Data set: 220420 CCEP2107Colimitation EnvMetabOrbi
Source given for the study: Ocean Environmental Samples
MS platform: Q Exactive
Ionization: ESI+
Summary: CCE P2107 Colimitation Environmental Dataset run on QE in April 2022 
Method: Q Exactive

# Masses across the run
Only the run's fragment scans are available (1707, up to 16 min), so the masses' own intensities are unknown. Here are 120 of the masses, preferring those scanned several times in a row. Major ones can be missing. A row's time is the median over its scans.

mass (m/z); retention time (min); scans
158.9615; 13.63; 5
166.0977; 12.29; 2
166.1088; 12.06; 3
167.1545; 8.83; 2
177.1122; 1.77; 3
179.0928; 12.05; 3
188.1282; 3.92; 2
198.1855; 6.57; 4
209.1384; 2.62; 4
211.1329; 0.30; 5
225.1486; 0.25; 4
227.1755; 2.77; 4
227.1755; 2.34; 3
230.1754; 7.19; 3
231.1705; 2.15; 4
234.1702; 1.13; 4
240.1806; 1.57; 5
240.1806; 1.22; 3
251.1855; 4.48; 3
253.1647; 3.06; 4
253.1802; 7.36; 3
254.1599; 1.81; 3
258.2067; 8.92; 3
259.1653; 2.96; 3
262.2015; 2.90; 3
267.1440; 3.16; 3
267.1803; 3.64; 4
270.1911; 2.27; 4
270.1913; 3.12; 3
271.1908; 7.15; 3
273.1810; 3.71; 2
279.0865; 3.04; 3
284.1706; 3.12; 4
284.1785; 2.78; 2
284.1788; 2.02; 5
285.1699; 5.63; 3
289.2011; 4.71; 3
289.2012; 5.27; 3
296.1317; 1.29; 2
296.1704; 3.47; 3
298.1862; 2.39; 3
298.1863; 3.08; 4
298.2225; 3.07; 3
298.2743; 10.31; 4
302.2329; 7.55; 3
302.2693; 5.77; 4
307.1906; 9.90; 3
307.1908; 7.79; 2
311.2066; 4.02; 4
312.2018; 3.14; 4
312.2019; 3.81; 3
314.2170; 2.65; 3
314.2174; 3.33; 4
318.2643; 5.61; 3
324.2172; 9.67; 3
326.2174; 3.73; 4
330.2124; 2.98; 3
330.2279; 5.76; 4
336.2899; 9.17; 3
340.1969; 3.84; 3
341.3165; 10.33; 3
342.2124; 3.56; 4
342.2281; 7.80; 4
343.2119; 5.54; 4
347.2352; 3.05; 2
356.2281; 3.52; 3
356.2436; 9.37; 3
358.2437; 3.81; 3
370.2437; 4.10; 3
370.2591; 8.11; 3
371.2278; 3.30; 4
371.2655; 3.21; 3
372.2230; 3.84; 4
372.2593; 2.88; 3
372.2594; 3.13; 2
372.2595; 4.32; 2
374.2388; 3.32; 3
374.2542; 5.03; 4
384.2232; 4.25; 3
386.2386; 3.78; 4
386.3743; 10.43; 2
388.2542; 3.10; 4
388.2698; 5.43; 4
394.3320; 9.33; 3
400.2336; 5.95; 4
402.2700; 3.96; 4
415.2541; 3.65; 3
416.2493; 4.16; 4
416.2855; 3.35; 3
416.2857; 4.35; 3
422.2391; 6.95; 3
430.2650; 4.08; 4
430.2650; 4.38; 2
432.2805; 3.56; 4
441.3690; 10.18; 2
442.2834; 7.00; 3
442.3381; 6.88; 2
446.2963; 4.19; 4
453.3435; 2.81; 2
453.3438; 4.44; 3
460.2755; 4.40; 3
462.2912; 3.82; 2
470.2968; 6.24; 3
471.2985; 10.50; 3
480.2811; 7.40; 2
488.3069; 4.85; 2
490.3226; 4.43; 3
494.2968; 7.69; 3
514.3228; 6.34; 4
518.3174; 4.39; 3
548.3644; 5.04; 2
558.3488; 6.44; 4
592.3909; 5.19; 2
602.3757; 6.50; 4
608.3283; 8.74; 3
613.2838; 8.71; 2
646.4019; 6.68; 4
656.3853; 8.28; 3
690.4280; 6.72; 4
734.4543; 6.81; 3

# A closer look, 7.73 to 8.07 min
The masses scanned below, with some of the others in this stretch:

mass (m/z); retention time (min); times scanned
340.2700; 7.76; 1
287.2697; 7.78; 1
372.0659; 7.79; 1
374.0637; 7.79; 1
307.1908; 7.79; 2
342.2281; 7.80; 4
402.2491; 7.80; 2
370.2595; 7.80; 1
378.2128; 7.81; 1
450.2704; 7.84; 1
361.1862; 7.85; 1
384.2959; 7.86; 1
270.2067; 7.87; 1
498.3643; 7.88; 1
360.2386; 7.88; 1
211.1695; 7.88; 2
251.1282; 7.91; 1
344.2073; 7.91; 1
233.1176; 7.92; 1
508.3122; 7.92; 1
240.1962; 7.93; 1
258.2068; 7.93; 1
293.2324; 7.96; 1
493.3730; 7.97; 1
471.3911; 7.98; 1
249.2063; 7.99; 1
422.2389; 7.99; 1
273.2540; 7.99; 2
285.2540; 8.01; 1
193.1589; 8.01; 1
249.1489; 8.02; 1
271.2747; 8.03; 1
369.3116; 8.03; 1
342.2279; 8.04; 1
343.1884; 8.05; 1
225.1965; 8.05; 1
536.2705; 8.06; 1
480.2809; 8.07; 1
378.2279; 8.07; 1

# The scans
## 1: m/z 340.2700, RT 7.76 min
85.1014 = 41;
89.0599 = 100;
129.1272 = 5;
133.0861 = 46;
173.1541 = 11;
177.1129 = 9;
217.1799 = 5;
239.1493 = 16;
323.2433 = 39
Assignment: C16H38NO6+; most likely C16H34O6 as [M+NH4]+. No structure assigned. (p = 0.97). Likely class: Organooxygen compounds.
Peaks:
323.2433 C16H35O6+ (NH3 lost)
239.1493 C10H23O6+
177.1129 C8H17O4+
173.1541 C10H21O2+
129.1272 C8H17O+
89.0599 C4H9O2+
85.1014 C6H13+

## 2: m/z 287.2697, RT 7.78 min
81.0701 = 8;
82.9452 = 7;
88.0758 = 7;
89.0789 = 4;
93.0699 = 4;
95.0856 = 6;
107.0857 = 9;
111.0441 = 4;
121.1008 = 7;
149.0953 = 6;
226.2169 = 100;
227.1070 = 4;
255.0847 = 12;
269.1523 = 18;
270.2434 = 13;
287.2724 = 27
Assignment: C16H35N2O2+; most likely C16H34N2O2 as [M+H]+. No structure assigned. (p = 0.94).
Candidates for C16H34N2O2 [M+H]+, with the chance of each:
N-[2-(2-hydroxyethylamino)ethyl]dodecanamide, CCCCCCCCCCCC(=O)NCCNCCO, p=46%
other, p=54%
Peaks:
287.2724 C16H35N2O2+ precursor
270.2434 C16H32NO2+ (NH3 lost)
226.2169 C14H28NO+ (C2H7NO lost)
149.0953 C10H13O+
121.1008 C9H13+
111.0441 C6H7O2+
107.0857 C8H11+
95.0856 C7H11+
93.0699 C7H9+
88.0758 C4H10NO+
81.0701 C6H9+

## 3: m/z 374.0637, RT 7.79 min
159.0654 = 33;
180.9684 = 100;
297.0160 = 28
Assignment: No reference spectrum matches. Formula candidates: C14H17NO9P+, score 0.72; C16H17KNO7+, score 0.20. If right, neutral C14H16NO9P, [M+H]+. Under C14H17NO9P+: fragment formulas: 297.0160 C12H10O7P+, 159.0654 C7H11O4+.

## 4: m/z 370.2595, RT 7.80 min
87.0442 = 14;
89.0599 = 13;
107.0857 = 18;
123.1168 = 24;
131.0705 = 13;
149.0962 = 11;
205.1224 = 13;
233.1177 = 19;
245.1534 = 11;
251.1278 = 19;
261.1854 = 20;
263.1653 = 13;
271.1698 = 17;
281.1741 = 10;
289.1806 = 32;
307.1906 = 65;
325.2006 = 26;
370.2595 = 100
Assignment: C20H36NO5+; most likely C20H32O5 as [M+NH4]+. No structure assigned. (p = 0.81).
Peaks:
370.2595 C20H36NO5+ precursor
325.2006 C18H29O5+ (C2H7N lost)
307.1906 C18H27O4+
289.1806 C18H25O3+
281.1741 C16H25O4+ (C4H11NO lost)
271.1698 C18H23O2+
261.1854 C17H25O2+
149.0962 C10H13O+
131.0705 C6H11O3+
123.1168 C9H15+
107.0857 C8H11+
87.0442 C4H7O2+

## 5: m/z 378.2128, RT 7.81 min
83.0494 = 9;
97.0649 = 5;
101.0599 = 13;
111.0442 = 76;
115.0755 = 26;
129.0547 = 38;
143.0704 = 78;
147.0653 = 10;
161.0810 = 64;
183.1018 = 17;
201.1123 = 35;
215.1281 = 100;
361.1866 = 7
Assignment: C17H32NO8+; most likely C17H28O8 as [M+NH4]+. No structure assigned. (p = 1.00). Likely class: Carboxylic acids and derivatives.
Candidates for C17H28O8 [M+NH4]+, with the chance of each:
COC(=O)CCCCC(=O)OCCCCOC(=O)CCCCC(=O)O (in silico), p=7%
O=C(O)CCCCCC(=O)OCCCCOC(=O)CCCCC(=O)O (in silico), p=4%
other, p=89%
Peaks:
361.1866 C17H29O8+ (NH3 lost)
215.1281 C11H19O4+
201.1123 C10H17O4+
183.1018 C10H15O3+
161.0810 C7H13O4+
147.0653 C6H11O4+
143.0704 C7H11O3+
129.0547 C6H9O3+
115.0755 C6H11O2+
111.0442 C6H7O2+
101.0599 C5H9O2+
97.0649 C6H9O+
83.0494 C5H7O+

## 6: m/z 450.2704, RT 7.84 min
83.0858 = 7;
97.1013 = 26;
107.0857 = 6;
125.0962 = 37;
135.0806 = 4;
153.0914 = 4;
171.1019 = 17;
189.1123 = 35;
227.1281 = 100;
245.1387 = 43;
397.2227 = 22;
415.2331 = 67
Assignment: Best ion formula, uncertain: C21H40NO9+.
Peaks:
415.2331 C21H35O8+ (H2O + NH3 lost)
397.2227 C21H33O7+ (2 H2O + NH3 lost)
245.1387 C12H21O5+
227.1281 C12H19O4+
189.1123 C9H17O4+
171.1019 C9H15O3+
153.0914 C9H13O2+
135.0806 C9H11O+
125.0962 C8H13O+
107.0857 C8H11+
97.1013 C7H13+
83.0858 C6H11+

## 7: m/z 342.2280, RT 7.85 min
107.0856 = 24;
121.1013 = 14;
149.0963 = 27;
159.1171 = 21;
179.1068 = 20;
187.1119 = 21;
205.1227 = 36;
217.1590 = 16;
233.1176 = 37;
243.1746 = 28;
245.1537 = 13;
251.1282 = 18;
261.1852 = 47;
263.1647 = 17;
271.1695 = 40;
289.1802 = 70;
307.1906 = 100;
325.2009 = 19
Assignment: C18H32NO5+; most likely C18H28O5 as [M+NH4]+. No structure assigned. (p = 0.99).
Peaks:
325.2009 C18H29O5+ (NH3 lost)
307.1906 C18H27O4+ (H2O + NH3 lost)
289.1802 C18H25O3+ (2 H2O + NH3 lost)
271.1695 C18H23O2+
263.1647 C16H23O3+
261.1852 C17H25O2+
245.1537 C16H21O2+
243.1746 C17H23O+
217.1590 C15H21O+
187.1119 C13H15O+
179.1068 C11H15O2+
159.1171 C12H15+
149.0963 C10H13O+
121.1013 C9H13+
107.0856 C8H11+

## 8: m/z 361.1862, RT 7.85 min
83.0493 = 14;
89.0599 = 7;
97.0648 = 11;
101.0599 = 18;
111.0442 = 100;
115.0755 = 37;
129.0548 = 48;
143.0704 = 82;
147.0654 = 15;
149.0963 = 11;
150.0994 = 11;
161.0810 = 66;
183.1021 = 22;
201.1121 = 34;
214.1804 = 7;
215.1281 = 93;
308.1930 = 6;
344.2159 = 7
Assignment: Comes out with scan 5, and together they fit one molecule, C17H28O8, as [M+NH4]+ there and [M+H]+ here. The ion is then C17H29O8+.
Peaks:
215.1281 C11H19O4+
201.1121 C10H17O4+
183.1021 C10H15O3+
161.0810 C7H13O4+
149.0963 C10H13O+
147.0654 C6H11O4+
143.0704 C7H11O3+
129.0548 C6H9O3+
115.0755 C6H11O2+
111.0442 C6H7O2+
101.0599 C5H9O2+
97.0648 C6H9O+
89.0599 C4H9O2+
83.0493 C5H7O+

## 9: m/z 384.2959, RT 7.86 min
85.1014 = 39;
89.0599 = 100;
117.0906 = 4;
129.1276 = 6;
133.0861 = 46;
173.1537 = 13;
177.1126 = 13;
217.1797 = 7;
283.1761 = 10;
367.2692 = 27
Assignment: C18H42NO7+; most likely C18H38O7 as [M+NH4]+. No structure assigned. (p = 0.95).
Candidates for C18H38O7 [M+NH4]+, with the chance of each:
CCCCCCOCCOCCOCCOCCOCCOCCO, p=16%
CCC(C)CCOCCOCCOCCOCCOCCOCCO, p=10%
CC(C)CCCOCCOCCOCCOCCOCCOCCO (in silico), p=4%
other, p=70%
Peaks:
367.2692 C18H39O7+ (NH3 lost)
283.1761 C12H27O7+
177.1126 C8H17O4+
173.1537 C10H21O2+
129.1276 C8H17O+
117.0906 C6H13O2+
89.0599 C4H9O2+
85.1014 C6H13+

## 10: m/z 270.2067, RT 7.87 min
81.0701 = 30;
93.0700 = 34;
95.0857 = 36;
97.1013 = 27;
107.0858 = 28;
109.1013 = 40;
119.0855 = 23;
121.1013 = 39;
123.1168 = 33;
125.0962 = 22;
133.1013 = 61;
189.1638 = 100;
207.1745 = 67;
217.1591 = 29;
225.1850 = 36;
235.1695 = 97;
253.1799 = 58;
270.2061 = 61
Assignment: C15H28NO3+; most likely C15H24O3 as [M+NH4]+. No structure assigned. (p = 0.97).
Peaks:
270.2061 C15H28NO3+ precursor
253.1799 C15H25O3+ (NH3 lost)
235.1695 C15H23O2+ (H2O + NH3 lost)
225.1850 C14H25O2+ (CH3NO lost)
217.1591 C15H21O+ (2 H2O + NH3 lost)
207.1745 C14H23O+ (CH5NO2 lost)
189.1638 C14H21+
125.0962 C8H13O+
123.1168 C9H15+
121.1013 C9H13+
119.0855 C9H11+
109.1013 C8H13+
107.0858 C8H11+
97.1013 C7H13+
95.0857 C7H11+
93.0700 C7H9+
81.0701 C6H9+

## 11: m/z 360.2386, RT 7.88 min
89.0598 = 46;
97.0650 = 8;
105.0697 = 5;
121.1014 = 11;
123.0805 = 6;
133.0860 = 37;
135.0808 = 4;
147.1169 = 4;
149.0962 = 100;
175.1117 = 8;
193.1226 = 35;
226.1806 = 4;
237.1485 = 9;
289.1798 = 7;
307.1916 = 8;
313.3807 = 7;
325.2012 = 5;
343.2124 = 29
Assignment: C18H34NO6+; most likely C18H30O6 as [M+NH4]+. No structure assigned. (p = 0.93). Likely class: Phenol ethers.
Candidates for C18H30O6 [M+NH4]+, with the chance of each:
Cc1cccc(OCCOCCOCCOCCOCCO)c1C, p=6%
CCc1ccccc1OCCOCCOCCOCCOCCO, p=6%
COc1ccc(CCCOCCOCCOCCOCCO)cc1 (in silico), p=6%
other, p=82%
Peaks:
343.2124 C18H31O6+ (NH3 lost)
325.2012 C18H29O5+ (H2O + NH3 lost)
307.1916 C18H27O4+ (2 H2O + NH3 lost)
289.1798 C18H25O3+
226.1806 C13H24NO2+
193.1226 C12H17O2+
175.1117 C12H15O+
149.0962 C10H13O+
147.1169 C11H15+
135.0808 C9H11O+
123.0805 C8H11O+
121.1014 C9H13+
105.0697 C8H9+
97.0650 C6H9O+
89.0598 C4H9O2+

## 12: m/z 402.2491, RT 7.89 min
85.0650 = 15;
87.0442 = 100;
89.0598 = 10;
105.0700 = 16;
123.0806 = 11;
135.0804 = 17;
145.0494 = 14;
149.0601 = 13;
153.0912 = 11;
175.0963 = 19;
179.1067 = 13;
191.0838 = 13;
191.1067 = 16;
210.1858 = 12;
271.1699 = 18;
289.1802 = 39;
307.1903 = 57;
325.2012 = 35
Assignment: Best ion formula, uncertain: C20H36NO7+. (p = 0.73).
Peaks:
325.2012 C18H29O5+ (C2H7NO2 lost)
307.1903 C18H27O4+
289.1802 C18H25O3+
271.1699 C18H23O2+
210.1858 C13H24NO+
191.1067 C12H15O2+
179.1067 C11H15O2+
175.0963 C8H15O4+
153.0912 C9H13O2+
149.0601 C9H9O2+
145.0494 C6H9O4+
135.0804 C9H11O+
123.0806 C8H11O+
105.0700 C8H9+
89.0598 C4H9O2+
87.0442 C4H7O2+
85.0650 C5H9O+

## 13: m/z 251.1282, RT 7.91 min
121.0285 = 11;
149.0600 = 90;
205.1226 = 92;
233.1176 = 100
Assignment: Composition C14H19O4+; not identified further. (p = 1.00). Likely class: Organooxygen compounds.
Peaks:
233.1176 C14H17O3+ (H2O lost)
205.1226 C13H17O2+ (CH2O2 lost)
149.0600 C9H9O2+
121.0285 C7H5O2+

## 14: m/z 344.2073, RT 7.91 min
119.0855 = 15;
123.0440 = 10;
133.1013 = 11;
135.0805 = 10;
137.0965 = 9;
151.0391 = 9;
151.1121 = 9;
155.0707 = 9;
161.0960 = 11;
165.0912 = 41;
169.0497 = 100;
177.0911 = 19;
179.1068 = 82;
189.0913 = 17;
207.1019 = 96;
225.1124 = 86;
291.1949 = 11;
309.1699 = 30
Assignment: C17H30NO6+; most likely C17H26O6 as [M+NH4]+. No structure assigned. (p = 0.94).
Peaks:
309.1699 C17H25O5+ (H2O + NH3 lost)
225.1124 C12H17O4+
189.0913 C12H13O2+
179.1068 C11H15O2+
177.0911 C11H13O2+
169.0497 C8H9O4+
165.0912 C10H13O2+
161.0960 C11H13O+
155.0707 C8H11O3+
151.1121 C10H15O+
151.0391 C8H7O3+
137.0965 C9H13O+
135.0805 C9H11O+
123.0440 C7H7O2+
119.0855 C9H11+

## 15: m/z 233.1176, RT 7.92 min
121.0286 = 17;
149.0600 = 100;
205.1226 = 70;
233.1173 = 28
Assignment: Composition C14H17O3+; not identified further. (p = 1.00). Likely class: Organooxygen compounds. Possibly formed in the source.
Peaks:
233.1173 C14H17O3+ precursor
205.1226 C13H17O2+ (CO lost)
149.0600 C9H9O2+ (C5H8O lost)
121.0286 C7H5O2+

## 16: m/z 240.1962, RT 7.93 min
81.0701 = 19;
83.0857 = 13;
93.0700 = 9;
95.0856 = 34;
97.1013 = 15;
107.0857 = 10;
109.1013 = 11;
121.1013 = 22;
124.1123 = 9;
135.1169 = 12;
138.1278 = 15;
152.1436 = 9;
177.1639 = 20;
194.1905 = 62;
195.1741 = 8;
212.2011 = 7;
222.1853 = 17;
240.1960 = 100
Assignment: Composition C14H26NO2+; not identified further. (p = 1.00).
Peaks:
240.1960 C14H26NO2+ precursor
222.1853 C14H24NO+ (H2O lost)
212.2011 C13H26NO+ (CO lost)
195.1741 C13H23O+ (CH3NO lost)
194.1905 C13H24N+ (CH2O2 lost)
177.1639 C13H21+ (CH5NO2 lost)
152.1436 C10H18N+ (C4H8O2 lost)
138.1278 C9H16N+
135.1169 C10H15+
124.1123 C8H14N+
121.1013 C9H13+
109.1013 C8H13+
107.0857 C8H11+
97.1013 C7H13+
95.0856 C7H11+
93.0700 C7H9+
83.0857 C6H11+
81.0701 C6H9+

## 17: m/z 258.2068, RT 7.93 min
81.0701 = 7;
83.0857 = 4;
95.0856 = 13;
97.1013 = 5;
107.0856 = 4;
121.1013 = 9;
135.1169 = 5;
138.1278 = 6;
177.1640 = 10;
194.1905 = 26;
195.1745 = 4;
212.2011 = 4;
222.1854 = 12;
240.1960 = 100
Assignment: C14H28NO3+; most likely C14H27NO3 as [M+H]+. No structure assigned. (p = 1.00). Likely class: Fatty Acyls.
Candidates for C14H27NO3 [M+H]+, with the chance of each:
14-amino-14-oxotetradecanoic acid, NC(=O)CCCCCCCCCCCCC(=O)O (in silico), p=12%
14-amino-7-oxotetradecanoic acid, NCCCCCCCC(=O)CCCCCC(=O)O, p=6%
other, p=82%
Peaks:
240.1960 C14H26NO2+ (H2O lost)
222.1854 C14H24NO+ (2 H2O lost)
212.2011 C13H26NO+ (CH2O2 lost)
195.1745 C13H23O+ (CH5NO2 lost)
194.1905 C13H24N+ (CH2O2 + H2O lost)
177.1640 C13H21+
138.1278 C9H16N+
135.1169 C10H15+
121.1013 C9H13+
107.0856 C8H11+
97.1013 C7H13+
95.0856 C7H11+
83.0857 C6H11+
81.0701 C6H9+

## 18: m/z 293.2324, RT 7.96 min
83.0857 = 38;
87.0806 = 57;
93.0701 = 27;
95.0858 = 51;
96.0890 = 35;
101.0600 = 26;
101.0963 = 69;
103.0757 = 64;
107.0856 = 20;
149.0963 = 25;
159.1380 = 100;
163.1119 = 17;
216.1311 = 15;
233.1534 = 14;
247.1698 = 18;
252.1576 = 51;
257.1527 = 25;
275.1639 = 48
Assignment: Best ion formula, uncertain: C15H33O5+. (p = 0.72).
Peaks:
159.1380 C9H19O2+
149.0963 C10H13O+
107.0856 C8H11+
103.0757 C5H11O2+
101.0963 C6H13O+
101.0600 C5H9O2+
95.0858 C7H11+
93.0701 C7H9+
87.0806 C5H11O+
83.0857 C6H11+

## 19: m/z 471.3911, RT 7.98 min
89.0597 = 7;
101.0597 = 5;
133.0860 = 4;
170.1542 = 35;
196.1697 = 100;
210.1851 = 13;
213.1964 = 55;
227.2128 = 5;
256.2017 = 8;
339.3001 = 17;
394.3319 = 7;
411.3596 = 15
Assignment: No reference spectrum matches. Formula candidates: C25H51N4O4+, score 0.29. Fragments with one fitting formula: 170.1542 C10H20NO+, 89.0597 C4H9O2+.

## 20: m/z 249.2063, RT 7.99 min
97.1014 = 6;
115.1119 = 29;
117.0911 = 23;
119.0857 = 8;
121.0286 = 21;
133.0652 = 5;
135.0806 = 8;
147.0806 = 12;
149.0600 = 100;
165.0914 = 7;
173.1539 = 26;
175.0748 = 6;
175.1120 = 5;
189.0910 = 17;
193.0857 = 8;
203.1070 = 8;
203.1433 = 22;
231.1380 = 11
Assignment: C13H29O4+; most likely C13H28O4 as [M+H]+. No structure assigned. Much of the strong signal is not assigned to this ion.

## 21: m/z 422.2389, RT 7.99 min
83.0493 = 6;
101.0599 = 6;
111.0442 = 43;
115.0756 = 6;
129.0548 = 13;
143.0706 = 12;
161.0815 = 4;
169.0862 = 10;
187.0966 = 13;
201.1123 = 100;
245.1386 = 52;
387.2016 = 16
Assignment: C19H36NO9+; most likely C19H32O9 as [M+NH4]+. No structure assigned. (p = 0.98).
Peaks:
387.2016 C19H31O8+ (H2O + NH3 lost)
245.1386 C12H21O5+
201.1123 C10H17O4+
187.0966 C9H15O4+
169.0862 C9H13O3+
161.0815 C7H13O4+
143.0706 C7H11O3+
129.0548 C6H9O3+
115.0756 C6H11O2+
111.0442 C6H7O2+
101.0599 C5H9O2+
83.0493 C5H7O+

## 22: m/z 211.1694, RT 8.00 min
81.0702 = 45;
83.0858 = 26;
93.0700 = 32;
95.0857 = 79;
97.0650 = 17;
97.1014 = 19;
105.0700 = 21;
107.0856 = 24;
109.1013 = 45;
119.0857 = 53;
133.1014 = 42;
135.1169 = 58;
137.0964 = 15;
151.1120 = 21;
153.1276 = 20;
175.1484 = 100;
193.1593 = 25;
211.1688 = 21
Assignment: Level 3: related to the [M+H-H2O]+ ion of 3-hydroxylauric acid, CCCCCCCCCC(O)CC(=O)O, with +C (+12.0000 Da). That gives C13H23O2+. The scaffold is a hypothesis.
Peaks:
211.1688 C13H23O2+ precursor
193.1593 C13H21O+ (H2O lost)
175.1484 C13H19+ (2 H2O lost)
151.1120 C10H15O+ (C3H8O lost)
137.0964 C9H13O+ (C4H10O lost)
135.1169 C10H15+ (C3H8O2 lost)
109.1013 C8H13+
107.0856 C8H11+
105.0700 C8H9+
97.1014 C7H13+
97.0650 C6H9O+
95.0857 C7H11+
93.0700 C7H9+
83.0858 C6H11+
81.0702 C6H9+

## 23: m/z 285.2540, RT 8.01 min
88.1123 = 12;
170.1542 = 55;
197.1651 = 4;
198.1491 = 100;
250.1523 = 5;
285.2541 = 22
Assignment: Tentatively N,N'-dipentylhexanediamide, CCCCCNC(=O)CCCCC(=O)NCCCCC (C16H32N2O2, [M+H]+). (p = 0.59).
Candidates for C16H32N2O2 [M+H]+, with the chance of each:
N,N'-dipentylhexanediamide, CCCCCNC(=O)CCCCC(=O)NCCCCC, p=59%
N,N'-bis(3-methylbutyl)hexanediamide, CC(C)CCNC(=O)CCCCC(=O)NCCC(C)C, p=6%
other, p=35%
Peaks:
285.2541 C16H33N2O2+ precursor
198.1491 C11H20NO2+ (C5H13N lost)
197.1651 C11H21N2O+ (C5H12O lost)
170.1542 C10H20NO+
88.1123 C5H14N+

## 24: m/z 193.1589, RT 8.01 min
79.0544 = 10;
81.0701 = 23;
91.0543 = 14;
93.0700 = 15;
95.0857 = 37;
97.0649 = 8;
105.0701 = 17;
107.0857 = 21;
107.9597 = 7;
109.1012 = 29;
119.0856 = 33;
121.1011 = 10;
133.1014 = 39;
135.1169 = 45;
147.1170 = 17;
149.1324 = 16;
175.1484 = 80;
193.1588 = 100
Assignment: Composition C13H21O+; not identified further. (p = 1.00).
Peaks:
193.1588 C13H21O+ precursor
175.1484 C13H19+ (H2O lost)
149.1324 C11H17+ (C2H4O lost)
147.1170 C11H15+ (C2H6O lost)
135.1169 C10H15+ (C3H6O lost)
121.1011 C9H13+ (C4H8O lost)
119.0856 C9H11+ (C4H10O lost)
109.1012 C8H13+ (C5H8O lost)
107.0857 C8H11+ (C5H10O lost)
105.0701 C8H9+ (C5H12O lost)
97.0649 C6H9O+ (C7H12 lost)
95.0857 C7H11+ (C6H10O lost)
93.0700 C7H9+
91.0543 C7H7+
81.0701 C6H9+
79.0544 C6H7+

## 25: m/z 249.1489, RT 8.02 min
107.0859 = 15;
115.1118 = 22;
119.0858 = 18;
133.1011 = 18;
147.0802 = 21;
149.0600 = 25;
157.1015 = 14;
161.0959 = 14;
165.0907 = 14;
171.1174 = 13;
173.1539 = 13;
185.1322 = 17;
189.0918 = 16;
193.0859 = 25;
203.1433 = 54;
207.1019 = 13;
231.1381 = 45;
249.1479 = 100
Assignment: Composition C15H21O3+; not identified further. (p = 0.97). Likely class: Prenol lipids. A better scan would help confirm this.
Peaks:
249.1479 C15H21O3+ precursor
231.1381 C15H19O2+ (H2O lost)
207.1019 C12H15O3+ (C3H6 lost)
203.1433 C14H19O+ (CH2O2 lost)
193.0859 C11H13O3+ (C4H8 lost)
189.0918 C12H13O2+ (C3H8O lost)
185.1322 C14H17+ (CH2O2 + H2O lost)
171.1174 C13H15+ (C2H6O3 lost)
165.0907 C10H13O2+ (C5H8O lost)
161.0959 C11H13O+ (C4H8O2 lost)
157.1015 C12H13+ (C3H8O3 lost)
149.0600 C9H9O2+
147.0802 C10H11O+
119.0858 C9H11+
115.1118 C7H15O+
107.0859 C8H11+

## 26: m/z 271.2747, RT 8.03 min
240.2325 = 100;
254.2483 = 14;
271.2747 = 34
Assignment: [M+H]+ of C16H34N2O; a weak lead is N-[3-(methylamino)propyl]dodecanamide, CCCCCCCCCCCC(=O)NCCCNC or something close to it. (p = 0.67).
Peaks:
271.2747 C16H35N2O+ precursor
254.2483 C16H32NO+ (NH3 lost)
240.2325 C15H30NO+ (CH5N lost)

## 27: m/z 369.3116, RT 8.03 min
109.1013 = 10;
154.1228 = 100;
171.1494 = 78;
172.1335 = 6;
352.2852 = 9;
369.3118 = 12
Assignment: Formula only (level 4): C21H40N2O3, [M+H]+.
Peaks:
369.3118 C21H41N2O3+ precursor
352.2852 C21H38NO3+ (NH3 lost)
172.1335 C9H18NO2+
171.1494 C9H19N2O+
154.1228 C9H16NO+
109.1013 C8H13+

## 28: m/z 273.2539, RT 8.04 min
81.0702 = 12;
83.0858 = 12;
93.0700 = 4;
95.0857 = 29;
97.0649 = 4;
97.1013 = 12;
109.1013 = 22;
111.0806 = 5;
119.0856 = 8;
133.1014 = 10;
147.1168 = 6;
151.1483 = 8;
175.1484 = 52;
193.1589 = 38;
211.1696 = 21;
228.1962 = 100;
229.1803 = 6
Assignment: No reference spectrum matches. Formula candidates: C15H33N2O2+, score 0.16. Losses from the precursor: C2H7N to 228.1962. Fragments with one fitting formula: 151.1483 C11H19+, 109.1013 C8H13+, 97.1013 C7H13+, 95.0857 C7H11+, 83.0858 C6H11+, 81.0702 C6H9+.

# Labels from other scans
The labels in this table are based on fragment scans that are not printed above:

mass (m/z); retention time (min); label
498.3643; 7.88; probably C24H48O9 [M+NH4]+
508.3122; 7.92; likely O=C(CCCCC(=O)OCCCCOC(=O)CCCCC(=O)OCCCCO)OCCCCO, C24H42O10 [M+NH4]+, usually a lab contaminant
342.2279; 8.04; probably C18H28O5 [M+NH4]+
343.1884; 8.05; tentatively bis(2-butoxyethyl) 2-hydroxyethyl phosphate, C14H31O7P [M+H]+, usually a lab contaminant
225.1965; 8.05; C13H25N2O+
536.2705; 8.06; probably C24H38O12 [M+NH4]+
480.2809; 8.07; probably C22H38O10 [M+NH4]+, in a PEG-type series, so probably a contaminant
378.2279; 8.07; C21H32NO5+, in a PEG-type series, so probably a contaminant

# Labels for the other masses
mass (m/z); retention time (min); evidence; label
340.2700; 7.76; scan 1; probably C16H34O6 [M+NH4]+
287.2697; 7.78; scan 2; probably C16H34N2O2 [M+H]+
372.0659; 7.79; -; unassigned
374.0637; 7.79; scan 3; unassigned
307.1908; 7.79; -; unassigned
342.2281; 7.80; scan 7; probably C18H28O5 [M+NH4]+
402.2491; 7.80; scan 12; tentatively C20H36NO7+
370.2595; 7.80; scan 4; probably C20H32O5 [M+NH4]+
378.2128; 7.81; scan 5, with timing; probably [M+NH4]+ of the molecule that gives 361.1862 (C17H28O8)
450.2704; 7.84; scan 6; tentatively C21H40NO9+
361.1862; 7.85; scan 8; probably C17H28O8 [M+H]+
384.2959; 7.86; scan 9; probably C18H38O7 [M+NH4]+
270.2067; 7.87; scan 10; probably C15H24O3 [M+NH4]+
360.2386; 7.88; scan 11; probably C18H30O6 [M+NH4]+
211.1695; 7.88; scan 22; C13H23O2+
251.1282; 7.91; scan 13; C14H19O4+
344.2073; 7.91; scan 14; probably C17H26O6 [M+NH4]+
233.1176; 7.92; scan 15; C14H17O3+
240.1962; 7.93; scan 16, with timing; probably [M+H-H2O]+ of the molecule that gives 258.2068 (C14H27NO3)
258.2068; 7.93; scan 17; probably C14H27NO3 [M+H]+
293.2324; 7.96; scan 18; tentatively C15H33O5+
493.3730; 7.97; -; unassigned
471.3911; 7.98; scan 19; unassigned
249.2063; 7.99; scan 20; probably C13H28O4 [M+H]+ (the spectrum may be mixed)
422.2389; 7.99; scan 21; probably C19H32O9 [M+NH4]+
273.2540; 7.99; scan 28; unassigned
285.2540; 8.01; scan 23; tentatively N,N'-dipentylhexanediamide, C16H32N2O2 [M+H]+, usually a lab contaminant
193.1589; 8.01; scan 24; C13H21O+
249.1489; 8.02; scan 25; probably C15H21O3+
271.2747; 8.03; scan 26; tentatively N-[3-(methylamino)propyl]dodecanamide or an isomer, C16H34N2O [M+H]+, usually a lab contaminant
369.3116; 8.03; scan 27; probably C21H40N2O3 [M+H]+

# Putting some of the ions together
- At 7.85 min, 2 masses probably come from one molecule, C17H28O8: 361.1862 [M+H]+ and 378.2128 [M+NH4]+.
- At 7.93 min, 2 masses probably come from one molecule, C14H27NO3: 258.2068 [M+H]+ and 240.1962 [M+H-H2O]+.